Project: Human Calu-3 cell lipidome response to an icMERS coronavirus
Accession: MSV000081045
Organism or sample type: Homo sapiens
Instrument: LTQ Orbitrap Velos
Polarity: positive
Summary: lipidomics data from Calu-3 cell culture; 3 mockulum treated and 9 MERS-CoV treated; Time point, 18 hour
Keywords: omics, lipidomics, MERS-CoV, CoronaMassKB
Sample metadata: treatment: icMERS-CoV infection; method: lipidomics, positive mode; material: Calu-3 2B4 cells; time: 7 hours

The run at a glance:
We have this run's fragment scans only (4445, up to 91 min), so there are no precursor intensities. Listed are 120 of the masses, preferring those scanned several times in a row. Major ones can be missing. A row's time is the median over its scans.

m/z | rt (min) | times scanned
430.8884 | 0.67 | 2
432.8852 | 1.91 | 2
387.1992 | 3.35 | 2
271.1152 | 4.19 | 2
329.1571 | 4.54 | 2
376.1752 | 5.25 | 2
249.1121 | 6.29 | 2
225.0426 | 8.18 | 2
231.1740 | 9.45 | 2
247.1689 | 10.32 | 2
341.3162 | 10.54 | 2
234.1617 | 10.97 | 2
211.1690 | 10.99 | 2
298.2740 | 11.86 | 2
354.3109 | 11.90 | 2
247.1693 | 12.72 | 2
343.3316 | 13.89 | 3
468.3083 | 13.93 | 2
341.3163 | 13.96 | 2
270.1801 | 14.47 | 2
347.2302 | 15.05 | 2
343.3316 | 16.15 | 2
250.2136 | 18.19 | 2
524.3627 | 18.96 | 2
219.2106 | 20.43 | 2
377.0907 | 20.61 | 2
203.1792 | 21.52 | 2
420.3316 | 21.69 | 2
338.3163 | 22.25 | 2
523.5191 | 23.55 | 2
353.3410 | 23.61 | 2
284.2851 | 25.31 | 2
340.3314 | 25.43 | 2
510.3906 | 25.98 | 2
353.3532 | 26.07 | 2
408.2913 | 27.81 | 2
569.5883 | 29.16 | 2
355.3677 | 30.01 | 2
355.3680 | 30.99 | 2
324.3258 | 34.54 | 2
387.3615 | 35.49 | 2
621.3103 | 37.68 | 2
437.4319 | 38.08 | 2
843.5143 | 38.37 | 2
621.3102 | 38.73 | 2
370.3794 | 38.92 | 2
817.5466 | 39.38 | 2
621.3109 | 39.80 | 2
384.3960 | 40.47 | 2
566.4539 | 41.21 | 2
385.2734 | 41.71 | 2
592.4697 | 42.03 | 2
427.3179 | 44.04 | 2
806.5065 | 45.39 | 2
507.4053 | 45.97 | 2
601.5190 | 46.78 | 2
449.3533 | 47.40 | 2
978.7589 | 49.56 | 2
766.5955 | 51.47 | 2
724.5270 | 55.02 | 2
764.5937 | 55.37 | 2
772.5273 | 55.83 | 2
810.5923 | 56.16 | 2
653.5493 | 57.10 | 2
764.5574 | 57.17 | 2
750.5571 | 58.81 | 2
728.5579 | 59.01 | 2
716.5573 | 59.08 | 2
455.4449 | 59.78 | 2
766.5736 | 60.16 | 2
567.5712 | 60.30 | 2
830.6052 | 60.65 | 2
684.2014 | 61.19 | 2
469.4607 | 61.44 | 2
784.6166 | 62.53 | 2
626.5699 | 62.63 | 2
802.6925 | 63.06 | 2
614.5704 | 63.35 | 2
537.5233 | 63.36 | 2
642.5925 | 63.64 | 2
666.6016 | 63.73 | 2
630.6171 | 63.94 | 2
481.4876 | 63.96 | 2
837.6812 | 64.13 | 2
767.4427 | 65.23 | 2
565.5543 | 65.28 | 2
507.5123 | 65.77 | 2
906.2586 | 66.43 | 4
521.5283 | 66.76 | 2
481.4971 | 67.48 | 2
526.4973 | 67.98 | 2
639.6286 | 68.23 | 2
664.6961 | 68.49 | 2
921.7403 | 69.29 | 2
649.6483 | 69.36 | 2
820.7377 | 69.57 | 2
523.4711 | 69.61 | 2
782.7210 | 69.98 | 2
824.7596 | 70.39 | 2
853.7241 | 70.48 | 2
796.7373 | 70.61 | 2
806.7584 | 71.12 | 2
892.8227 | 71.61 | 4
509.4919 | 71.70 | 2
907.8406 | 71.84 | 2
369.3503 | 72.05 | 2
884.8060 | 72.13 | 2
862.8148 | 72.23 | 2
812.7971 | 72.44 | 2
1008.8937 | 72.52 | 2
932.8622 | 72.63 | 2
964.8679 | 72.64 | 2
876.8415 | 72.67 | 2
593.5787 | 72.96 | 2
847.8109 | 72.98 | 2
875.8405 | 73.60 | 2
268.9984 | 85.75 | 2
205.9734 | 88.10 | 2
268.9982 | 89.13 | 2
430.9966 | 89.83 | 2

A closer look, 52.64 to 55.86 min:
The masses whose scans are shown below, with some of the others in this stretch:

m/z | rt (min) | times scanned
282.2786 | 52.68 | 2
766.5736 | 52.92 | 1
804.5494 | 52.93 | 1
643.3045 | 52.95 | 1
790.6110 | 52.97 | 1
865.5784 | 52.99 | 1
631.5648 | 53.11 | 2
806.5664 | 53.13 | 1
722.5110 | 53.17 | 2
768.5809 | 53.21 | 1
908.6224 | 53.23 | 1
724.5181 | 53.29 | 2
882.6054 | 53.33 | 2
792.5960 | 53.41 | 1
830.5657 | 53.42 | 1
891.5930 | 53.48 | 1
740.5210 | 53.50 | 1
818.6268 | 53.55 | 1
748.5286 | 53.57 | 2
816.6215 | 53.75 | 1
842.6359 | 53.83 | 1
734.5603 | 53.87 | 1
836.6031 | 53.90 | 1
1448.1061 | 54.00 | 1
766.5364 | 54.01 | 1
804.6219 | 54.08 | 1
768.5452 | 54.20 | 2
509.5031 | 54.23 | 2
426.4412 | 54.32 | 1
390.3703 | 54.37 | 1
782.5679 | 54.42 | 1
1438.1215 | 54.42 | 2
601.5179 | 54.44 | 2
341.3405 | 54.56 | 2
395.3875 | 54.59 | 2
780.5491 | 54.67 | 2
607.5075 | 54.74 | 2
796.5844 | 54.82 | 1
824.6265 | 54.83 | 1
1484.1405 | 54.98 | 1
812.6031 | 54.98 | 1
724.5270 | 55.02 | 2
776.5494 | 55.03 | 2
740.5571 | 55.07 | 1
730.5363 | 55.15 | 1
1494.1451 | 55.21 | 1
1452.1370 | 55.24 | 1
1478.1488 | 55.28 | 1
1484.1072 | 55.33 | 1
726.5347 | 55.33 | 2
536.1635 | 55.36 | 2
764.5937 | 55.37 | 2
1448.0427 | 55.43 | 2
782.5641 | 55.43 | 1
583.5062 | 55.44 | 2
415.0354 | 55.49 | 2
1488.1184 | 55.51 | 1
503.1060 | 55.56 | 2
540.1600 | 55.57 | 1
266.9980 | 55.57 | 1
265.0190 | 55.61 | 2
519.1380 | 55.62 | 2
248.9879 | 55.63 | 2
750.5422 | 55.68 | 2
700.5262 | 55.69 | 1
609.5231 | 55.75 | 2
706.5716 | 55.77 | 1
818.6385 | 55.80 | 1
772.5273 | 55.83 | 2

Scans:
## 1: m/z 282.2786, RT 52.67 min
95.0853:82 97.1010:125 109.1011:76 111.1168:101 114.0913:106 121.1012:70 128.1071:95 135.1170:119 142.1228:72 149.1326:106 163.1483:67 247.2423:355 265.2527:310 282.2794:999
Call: Tentatively the lipid FA 18:1 amide (C18H35NO, [M+H]+).
Peak assignments: 95.0853 C7H11+ (C11H25NO lost); 97.1010 C7H13+ (C11H23NO lost); 109.1011 C8H13+ (C10H23NO lost); 111.1168 C8H15+ (C10H21NO lost); 114.0913 C6H12NO+ (C12H24 lost); 121.1012 C9H13+; 128.1071 C7H14NO+ (C11H22 lost); 135.1170 C10H15+; 142.1228 C8H16NO+ (C10H20 lost); 149.1326 C11H17+; 247.2423 C18H31+ (H2O + NH3 lost); 265.2527 C18H33O+ (NH3 lost); 282.2794 precursor

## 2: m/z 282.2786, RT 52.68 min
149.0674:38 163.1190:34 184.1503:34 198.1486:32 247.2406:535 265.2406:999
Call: The ion is C18H36NO+. A better scan would help confirm this.

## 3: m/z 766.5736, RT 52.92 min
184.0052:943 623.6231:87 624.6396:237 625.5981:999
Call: Ion formula probably C44H81NO7P+. Much of the strong signal is not assigned to this ion.

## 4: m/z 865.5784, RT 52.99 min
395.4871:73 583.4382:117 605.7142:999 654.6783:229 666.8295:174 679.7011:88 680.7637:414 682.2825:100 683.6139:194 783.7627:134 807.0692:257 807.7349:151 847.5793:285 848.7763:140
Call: Ion formula probably C45H86O13P+. This ion alone may not settle the call. Much of the strong signal is not assigned to this ion.

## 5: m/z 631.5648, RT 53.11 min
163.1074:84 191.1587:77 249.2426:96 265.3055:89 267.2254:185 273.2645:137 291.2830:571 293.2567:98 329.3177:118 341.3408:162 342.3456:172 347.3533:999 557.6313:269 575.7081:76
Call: The ion is C41H75O4+. A better scan would help confirm this.

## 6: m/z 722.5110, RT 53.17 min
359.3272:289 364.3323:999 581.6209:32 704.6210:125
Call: The ion is C41H73NO7P+. A better scan would help confirm this.

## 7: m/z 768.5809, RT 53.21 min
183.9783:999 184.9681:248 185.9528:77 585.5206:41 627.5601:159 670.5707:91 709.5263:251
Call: Ion formula probably C44H81NO7P+. The selected precursor is its M+2 isotope peak.

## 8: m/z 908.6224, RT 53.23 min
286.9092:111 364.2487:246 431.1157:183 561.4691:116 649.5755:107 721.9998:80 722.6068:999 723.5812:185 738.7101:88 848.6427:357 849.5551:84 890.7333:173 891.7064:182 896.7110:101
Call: Ion formula probably C47H91NO13P+. This ion alone may not settle the call.
Peak assignments: 364.2487 C21H34NO4+; 649.5755 C41H77O5+; 722.6068 C40H85NO7P+ (C7H6O6 lost); 723.5812 C46H77NO5+•

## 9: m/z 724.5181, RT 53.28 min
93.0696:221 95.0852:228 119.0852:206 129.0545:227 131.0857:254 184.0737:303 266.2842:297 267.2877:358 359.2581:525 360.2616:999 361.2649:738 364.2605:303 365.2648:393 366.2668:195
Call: Ion formula probably C41H73NO7P+. The selected precursor is its M+2 isotope peak.

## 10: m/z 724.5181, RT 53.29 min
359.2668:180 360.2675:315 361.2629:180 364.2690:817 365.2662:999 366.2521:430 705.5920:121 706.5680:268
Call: Ion formula probably C41H73NO7P+. The selected precursor is its M+2 isotope peak.

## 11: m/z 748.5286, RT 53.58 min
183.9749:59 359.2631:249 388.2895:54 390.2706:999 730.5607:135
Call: Ion formula probably C43H75NO7P+. A better scan would help confirm this.

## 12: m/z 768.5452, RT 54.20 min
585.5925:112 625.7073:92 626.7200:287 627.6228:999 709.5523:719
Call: Ion formula probably C43H77NO8P+. The selected precursor is its M+2 isotope peak.

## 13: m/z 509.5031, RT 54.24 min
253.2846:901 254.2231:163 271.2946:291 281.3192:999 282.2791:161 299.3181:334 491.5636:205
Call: Ion C32H65N2O2+, likely [M+H]+ of C32H64N2O2; structure open. Class: Fatty Acyls. A better scan would help confirm this.
Peak assignments: 281.3192 C20H41+; 282.2791 C18H36NO+
Ranked candidates for C32H64N2O2 [M+H]+: 0.45 N-[2-(tetradecanoylamino)ethyl]hexadecanamide, CCCCCCCCCCCCCCCC(=O)NCCNC(=O)CCCCCCCCCCCCC; 0.55 something else

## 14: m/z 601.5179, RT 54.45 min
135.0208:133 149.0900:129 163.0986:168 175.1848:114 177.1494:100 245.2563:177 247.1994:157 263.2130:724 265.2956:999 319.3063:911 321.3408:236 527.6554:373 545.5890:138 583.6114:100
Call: Ion formula probably C39H69O4+.

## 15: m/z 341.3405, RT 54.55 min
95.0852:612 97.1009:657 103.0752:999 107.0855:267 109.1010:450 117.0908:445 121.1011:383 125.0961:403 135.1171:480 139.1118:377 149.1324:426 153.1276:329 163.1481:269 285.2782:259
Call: The ion is C22H45O2+. Class: Fatty Acyls.
Peak assignments: 95.0852 C7H11+; 97.1009 C7H13+; 103.0752 C5H11O2+; 107.0855 C8H11+; 109.1010 C8H13+; 117.0908 C6H13O2+; 121.1011 C9H13+; 125.0961 C8H13O+; 135.1171 C10H15+; 139.1118 C9H15O+; 149.1324 C11H17+; 153.1276 C10H17O+; 163.1481 C12H19+; 285.2782 C18H37O2+ (C4H8 lost)

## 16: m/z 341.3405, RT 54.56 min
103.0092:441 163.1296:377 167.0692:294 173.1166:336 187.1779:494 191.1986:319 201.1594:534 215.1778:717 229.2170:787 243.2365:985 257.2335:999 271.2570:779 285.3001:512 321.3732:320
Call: The ion is C22H45O2+. A better scan would help confirm this. Much of the strong signal is not assigned to this ion.

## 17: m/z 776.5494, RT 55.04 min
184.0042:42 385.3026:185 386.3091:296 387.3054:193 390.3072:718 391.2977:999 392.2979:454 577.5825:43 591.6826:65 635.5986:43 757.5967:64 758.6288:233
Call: Ion formula probably C45H77NO7P+. Class: Glycerophospholipids. The selected precursor is its M+2 isotope peak.

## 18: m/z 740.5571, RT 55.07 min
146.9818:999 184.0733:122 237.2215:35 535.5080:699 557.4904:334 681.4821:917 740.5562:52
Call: Tentatively the lipid PC O-32:1 (C40H80NO7P, [M+Na]+).
Peak assignments: 146.9818 C2H5NaO4P+; 681.4821 C37H71NaO7P+ (C3H9N lost); 740.5562 precursor

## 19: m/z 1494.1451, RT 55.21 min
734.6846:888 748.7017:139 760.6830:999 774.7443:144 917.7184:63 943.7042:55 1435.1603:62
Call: Ion formula probably C80H164N2NaO16P2+. This ion alone may not settle the call. Much of the strong signal is not assigned to this ion.

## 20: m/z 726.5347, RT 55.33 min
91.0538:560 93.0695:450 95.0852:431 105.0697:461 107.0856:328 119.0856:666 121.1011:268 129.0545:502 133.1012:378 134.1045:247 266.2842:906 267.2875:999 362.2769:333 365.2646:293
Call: Low-mass fragments fit 133.1012 C10H13+, 129.0545 C6H9O3+, 121.1011 C9H13+, 119.0856 C9H11+, 107.0856 C8H11+, 105.0697 C8H9+, 95.0852 C7H11+, 93.0695 C7H9+, 91.0538 C7H7+. Formula: undetermined. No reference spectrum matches.

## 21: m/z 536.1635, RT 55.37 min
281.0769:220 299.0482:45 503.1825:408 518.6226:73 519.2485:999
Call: Likely siloxane background ion. A better scan would help confirm this.

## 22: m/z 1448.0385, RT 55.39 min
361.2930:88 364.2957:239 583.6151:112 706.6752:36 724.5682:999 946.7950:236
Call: Ion formula probably C82H149N2O14P2+. This ion alone may not settle the call. Much of the strong signal is not assigned to this ion.

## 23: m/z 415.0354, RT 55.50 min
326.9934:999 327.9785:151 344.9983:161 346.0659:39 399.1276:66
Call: Likely inorganic or metal-containing ion. A better scan would help confirm this.

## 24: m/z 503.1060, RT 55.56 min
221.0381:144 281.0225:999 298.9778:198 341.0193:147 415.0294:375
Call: Likely siloxane background ion. A better scan would help confirm this.

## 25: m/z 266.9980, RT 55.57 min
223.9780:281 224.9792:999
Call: Likely inorganic or metal-containing ion. A better scan would help confirm this.

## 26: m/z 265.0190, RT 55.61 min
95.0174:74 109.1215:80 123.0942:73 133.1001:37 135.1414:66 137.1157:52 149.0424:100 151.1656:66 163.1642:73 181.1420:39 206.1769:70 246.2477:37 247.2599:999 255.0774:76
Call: Likely inorganic or metal-containing ion. A better scan would help confirm this.

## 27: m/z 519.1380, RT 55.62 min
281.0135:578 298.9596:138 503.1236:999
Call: Likely siloxane background ion. A better scan would help confirm this.

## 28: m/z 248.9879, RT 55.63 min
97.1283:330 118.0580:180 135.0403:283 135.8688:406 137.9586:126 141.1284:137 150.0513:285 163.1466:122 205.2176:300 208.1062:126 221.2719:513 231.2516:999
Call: Likely inorganic or metal-containing ion. A better scan would help confirm this.

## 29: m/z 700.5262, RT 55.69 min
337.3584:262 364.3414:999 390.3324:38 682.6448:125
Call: The ion is C39H75NO7P+. A better scan would help confirm this. Much of the strong signal is not assigned to this ion.

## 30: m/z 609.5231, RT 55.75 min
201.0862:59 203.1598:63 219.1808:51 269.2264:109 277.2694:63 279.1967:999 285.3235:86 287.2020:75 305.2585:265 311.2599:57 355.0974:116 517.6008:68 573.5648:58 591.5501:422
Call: Ion formula probably C41H69O3+.
Peak assignments: 269.2264 C20H29+; 279.1967 C17H27O3+

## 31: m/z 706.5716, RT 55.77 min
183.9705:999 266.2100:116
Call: Ion formula probably C39H81NO7P+. A better scan would help confirm this. Much of the strong signal is not assigned to this ion.

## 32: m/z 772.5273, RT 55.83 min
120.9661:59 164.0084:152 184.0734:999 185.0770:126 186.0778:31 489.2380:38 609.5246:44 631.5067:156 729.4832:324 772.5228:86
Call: Ion formula probably C43H76NNaO7P+. Class: Glycerophospholipids.
Peak assignments: 164.0084 C2H8NNaO4P+; 729.4832 C41H71NaO7P+ (C2H5N lost); 772.5228 precursor

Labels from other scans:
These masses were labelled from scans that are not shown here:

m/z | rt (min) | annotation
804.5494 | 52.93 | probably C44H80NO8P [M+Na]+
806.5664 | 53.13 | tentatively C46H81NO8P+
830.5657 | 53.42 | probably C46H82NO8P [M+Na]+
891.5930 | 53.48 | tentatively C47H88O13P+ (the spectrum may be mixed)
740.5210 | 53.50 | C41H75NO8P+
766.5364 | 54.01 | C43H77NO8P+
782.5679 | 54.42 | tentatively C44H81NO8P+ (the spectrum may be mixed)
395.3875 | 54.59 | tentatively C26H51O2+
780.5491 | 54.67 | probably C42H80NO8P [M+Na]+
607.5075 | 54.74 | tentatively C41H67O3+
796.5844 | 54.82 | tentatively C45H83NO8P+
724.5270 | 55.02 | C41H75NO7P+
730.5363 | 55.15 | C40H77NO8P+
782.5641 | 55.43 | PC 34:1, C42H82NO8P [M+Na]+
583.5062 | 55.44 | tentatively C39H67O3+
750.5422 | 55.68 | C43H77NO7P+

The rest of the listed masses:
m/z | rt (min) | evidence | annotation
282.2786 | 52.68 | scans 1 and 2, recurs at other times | tentatively FA 18:1 amide, C18H35NO [M+H]+, usually a lab contaminant (perhaps background, or a peak's tail)
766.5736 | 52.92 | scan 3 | tentatively C44H81NO7P+ (the spectrum may be mixed)
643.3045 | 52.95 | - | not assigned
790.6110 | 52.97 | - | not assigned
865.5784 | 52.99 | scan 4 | tentatively C45H86O13P+ (the spectrum may be mixed)
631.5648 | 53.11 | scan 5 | probably C41H75O4+
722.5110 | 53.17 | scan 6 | probably C41H73NO7P+
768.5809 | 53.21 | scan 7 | perhaps an isotope peak of C44H81NO7P+
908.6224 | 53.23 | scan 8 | tentatively C47H91NO13P+
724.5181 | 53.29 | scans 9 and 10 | perhaps an isotope peak of C41H73NO7P+
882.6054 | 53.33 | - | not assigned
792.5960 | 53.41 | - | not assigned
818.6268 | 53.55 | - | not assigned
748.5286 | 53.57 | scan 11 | tentatively C43H75NO7P+
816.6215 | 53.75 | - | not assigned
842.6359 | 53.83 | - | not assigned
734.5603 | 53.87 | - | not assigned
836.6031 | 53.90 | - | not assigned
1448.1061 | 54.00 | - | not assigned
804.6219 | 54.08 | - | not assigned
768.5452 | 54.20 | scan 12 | perhaps an isotope peak of C43H77NO8P+
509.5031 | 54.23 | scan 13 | probably C32H64N2O2 [M+H]+
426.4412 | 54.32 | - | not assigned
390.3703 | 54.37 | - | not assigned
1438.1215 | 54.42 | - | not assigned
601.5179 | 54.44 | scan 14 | tentatively C39H69O4+
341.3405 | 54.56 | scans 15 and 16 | C22H45O2+
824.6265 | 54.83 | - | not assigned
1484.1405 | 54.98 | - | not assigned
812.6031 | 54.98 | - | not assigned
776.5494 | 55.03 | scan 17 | perhaps an isotope peak of C45H77NO7P+
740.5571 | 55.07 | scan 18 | tentatively PC O-32:1, C40H80NO7P [M+Na]+
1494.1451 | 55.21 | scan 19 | tentatively C80H164N2NaO16P2+ (the spectrum may be mixed)
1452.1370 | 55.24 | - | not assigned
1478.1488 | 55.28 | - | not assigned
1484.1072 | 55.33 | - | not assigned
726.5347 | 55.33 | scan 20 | not assigned
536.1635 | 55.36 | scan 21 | probably a siloxane background ion
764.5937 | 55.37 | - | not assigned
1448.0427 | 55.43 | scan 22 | tentatively C82H149N2O14P2+ (the spectrum may be mixed)
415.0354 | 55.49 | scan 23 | probably an inorganic or metal-containing ion
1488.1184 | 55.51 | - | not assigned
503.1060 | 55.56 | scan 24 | probably a siloxane background ion
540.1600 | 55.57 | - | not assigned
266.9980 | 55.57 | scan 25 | probably an inorganic or metal-containing ion
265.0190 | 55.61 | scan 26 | probably an inorganic or metal-containing ion
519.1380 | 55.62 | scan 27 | probably a siloxane background ion
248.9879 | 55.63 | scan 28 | probably an inorganic or metal-containing ion
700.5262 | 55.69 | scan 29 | probably C39H75NO7P+ (the spectrum may be mixed)
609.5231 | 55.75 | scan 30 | tentatively C41H69O3+
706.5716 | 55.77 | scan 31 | tentatively C39H81NO7P+ (the spectrum may be mixed)
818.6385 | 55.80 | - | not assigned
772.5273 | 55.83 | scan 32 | tentatively C43H76NNaO7P+